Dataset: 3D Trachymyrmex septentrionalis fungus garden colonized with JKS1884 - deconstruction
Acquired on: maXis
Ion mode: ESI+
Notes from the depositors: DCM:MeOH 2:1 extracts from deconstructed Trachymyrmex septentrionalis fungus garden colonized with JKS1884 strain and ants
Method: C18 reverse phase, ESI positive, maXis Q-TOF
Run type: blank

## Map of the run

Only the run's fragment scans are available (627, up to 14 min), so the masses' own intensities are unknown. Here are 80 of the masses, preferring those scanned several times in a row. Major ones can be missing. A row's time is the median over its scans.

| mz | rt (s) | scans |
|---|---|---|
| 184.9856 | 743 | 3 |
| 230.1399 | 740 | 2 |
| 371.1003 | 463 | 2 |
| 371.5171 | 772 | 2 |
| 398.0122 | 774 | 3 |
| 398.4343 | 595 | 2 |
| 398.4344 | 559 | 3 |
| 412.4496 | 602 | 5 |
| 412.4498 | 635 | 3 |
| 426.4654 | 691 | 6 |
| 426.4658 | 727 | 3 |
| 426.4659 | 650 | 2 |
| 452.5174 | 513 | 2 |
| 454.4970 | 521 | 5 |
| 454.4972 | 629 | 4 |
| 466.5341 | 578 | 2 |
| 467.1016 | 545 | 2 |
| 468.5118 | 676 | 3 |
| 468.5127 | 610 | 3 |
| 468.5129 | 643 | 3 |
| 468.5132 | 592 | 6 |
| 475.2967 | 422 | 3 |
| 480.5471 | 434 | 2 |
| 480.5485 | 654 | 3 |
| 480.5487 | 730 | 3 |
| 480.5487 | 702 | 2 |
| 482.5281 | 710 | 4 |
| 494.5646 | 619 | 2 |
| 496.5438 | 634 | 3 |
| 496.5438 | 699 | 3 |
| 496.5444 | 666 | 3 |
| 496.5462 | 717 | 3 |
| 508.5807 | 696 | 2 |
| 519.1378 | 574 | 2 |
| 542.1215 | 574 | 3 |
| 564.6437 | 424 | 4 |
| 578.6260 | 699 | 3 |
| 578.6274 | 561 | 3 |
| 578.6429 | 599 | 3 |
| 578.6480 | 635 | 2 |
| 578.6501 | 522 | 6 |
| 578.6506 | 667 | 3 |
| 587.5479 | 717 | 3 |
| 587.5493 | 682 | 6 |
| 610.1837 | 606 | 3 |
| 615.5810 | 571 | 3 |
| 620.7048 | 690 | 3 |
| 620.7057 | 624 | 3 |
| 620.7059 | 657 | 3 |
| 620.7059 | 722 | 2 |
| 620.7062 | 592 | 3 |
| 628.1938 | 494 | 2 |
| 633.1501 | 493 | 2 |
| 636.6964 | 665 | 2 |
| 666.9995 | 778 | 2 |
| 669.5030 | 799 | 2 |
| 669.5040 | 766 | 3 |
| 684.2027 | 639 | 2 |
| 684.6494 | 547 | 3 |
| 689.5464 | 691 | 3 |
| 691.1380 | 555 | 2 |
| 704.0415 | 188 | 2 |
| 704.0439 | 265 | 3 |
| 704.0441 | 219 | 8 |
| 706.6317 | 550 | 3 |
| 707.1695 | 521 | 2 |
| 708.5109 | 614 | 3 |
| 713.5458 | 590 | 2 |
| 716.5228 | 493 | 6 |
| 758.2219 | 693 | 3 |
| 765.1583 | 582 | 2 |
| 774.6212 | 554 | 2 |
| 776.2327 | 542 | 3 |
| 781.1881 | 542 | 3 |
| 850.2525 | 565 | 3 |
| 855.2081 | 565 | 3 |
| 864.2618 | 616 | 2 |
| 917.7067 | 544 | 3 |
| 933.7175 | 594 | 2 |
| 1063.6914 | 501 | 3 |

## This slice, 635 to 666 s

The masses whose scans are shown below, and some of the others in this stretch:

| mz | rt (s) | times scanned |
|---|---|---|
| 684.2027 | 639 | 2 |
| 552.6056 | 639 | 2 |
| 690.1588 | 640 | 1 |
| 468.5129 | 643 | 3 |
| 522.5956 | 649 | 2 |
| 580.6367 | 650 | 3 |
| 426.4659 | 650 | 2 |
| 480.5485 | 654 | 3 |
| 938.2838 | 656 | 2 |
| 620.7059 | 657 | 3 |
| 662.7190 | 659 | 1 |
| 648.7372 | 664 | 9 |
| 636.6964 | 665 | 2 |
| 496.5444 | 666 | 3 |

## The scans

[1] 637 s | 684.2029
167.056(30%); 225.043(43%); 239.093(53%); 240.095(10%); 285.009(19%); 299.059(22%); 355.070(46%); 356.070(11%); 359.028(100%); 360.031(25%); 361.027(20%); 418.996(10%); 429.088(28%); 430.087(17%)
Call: Reads as siloxane background ion. (p = 0.95)

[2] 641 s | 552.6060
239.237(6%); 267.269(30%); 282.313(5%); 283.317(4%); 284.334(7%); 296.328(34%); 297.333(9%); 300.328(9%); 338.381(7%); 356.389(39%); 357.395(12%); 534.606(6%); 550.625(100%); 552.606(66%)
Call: Ion formula probably C37H78NO+.

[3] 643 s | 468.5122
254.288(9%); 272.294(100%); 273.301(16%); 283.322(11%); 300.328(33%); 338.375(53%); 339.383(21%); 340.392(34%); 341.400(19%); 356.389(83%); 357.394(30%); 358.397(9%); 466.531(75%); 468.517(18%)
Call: Ion formula probably C31H66NO+.

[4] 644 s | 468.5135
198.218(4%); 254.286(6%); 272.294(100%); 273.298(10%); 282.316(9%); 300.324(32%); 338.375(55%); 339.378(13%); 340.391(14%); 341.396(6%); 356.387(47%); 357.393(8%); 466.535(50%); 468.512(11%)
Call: Ion formula probably C31H66NO+.

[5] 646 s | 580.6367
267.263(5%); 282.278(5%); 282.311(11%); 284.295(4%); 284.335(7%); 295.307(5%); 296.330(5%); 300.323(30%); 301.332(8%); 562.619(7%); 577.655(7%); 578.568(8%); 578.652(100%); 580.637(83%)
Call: Ion formula C39H82NO+; adduct and structure open. A better scan would help confirm this. Much of the strong signal is not assigned to this ion.

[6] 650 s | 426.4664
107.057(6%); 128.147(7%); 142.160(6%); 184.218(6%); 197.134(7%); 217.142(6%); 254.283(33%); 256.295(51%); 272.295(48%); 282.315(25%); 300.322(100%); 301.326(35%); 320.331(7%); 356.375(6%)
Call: Ion formula probably C28H60NO+. Much of the strong signal is not assigned to this ion.

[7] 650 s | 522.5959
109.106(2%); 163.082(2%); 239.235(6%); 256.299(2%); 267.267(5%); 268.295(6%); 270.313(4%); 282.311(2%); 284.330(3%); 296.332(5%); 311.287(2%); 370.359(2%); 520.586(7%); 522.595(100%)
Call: Ion formula probably C36H76N+.

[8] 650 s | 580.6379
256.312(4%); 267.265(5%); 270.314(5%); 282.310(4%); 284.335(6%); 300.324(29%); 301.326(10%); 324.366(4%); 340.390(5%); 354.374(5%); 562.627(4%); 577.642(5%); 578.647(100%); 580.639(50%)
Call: Ion formula probably C39H82NO+. A better scan would help confirm this.

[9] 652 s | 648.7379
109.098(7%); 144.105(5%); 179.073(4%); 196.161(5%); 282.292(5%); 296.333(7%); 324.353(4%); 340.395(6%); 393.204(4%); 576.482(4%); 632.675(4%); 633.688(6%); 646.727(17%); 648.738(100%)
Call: Ion formula probably C45H94N+.

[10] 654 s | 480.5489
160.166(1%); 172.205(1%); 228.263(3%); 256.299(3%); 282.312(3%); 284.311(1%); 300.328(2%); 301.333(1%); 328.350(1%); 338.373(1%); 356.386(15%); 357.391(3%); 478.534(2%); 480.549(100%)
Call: Ion formula probably C33H70N+. A better scan would help confirm this.

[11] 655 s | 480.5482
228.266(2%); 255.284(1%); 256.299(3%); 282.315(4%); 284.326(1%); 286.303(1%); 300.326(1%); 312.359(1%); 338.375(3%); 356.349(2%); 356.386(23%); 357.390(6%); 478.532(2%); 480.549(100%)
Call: Ion formula probably C33H70N+. A better scan would help confirm this.

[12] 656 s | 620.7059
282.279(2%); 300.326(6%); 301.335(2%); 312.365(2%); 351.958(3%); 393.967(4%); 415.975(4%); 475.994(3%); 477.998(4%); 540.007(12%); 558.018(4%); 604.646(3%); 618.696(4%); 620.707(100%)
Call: Reads as inorganic or metal-containing ion. A better scan would help confirm this. (p = 0.77)

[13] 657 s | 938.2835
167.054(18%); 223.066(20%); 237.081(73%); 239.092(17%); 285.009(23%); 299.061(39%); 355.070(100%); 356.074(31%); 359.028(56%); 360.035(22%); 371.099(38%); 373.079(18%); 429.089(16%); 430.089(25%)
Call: Reads as siloxane background ion. (p = 0.95)

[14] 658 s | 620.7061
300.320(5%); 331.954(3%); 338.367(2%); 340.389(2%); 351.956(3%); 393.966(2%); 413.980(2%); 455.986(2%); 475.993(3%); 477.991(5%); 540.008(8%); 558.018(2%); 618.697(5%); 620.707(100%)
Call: Reads as inorganic or metal-containing ion. A better scan would help confirm this. (p = 0.78)

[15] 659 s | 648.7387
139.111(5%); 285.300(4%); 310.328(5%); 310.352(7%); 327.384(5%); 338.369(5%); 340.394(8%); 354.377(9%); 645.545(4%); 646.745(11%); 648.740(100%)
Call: Ion formula probably C45H94N+. A better scan would help confirm this.

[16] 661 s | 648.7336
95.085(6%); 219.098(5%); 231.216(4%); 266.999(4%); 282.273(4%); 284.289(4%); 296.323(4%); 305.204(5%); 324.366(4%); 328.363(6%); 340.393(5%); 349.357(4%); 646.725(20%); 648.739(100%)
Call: Ion formula probably C45H94N+. A better scan would help confirm this.

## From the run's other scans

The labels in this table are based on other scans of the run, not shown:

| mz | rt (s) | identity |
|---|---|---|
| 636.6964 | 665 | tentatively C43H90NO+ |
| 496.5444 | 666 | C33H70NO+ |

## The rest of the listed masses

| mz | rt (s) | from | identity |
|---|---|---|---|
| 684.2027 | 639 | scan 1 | probably a siloxane background ion |
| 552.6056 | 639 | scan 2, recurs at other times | tentatively C37H78NO+ (perhaps background, or a peak's tail) |
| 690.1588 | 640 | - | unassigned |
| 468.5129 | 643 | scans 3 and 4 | tentatively C31H66NO+ |
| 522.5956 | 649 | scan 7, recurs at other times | tentatively C36H76N+ (perhaps background, or a peak's tail) |
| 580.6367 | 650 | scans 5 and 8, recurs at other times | probably C39H82NO+ (the spectrum may be mixed) (perhaps background, or a peak's tail) |
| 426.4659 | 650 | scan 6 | tentatively C28H60NO+ (the spectrum may be mixed) |
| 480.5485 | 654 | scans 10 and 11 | tentatively C33H70N+ |
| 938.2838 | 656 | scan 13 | probably a siloxane background ion |
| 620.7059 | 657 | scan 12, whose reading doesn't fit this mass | unassigned |
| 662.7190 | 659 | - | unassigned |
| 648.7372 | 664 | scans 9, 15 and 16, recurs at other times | tentatively C45H94N+ (perhaps background, or a peak's tail) |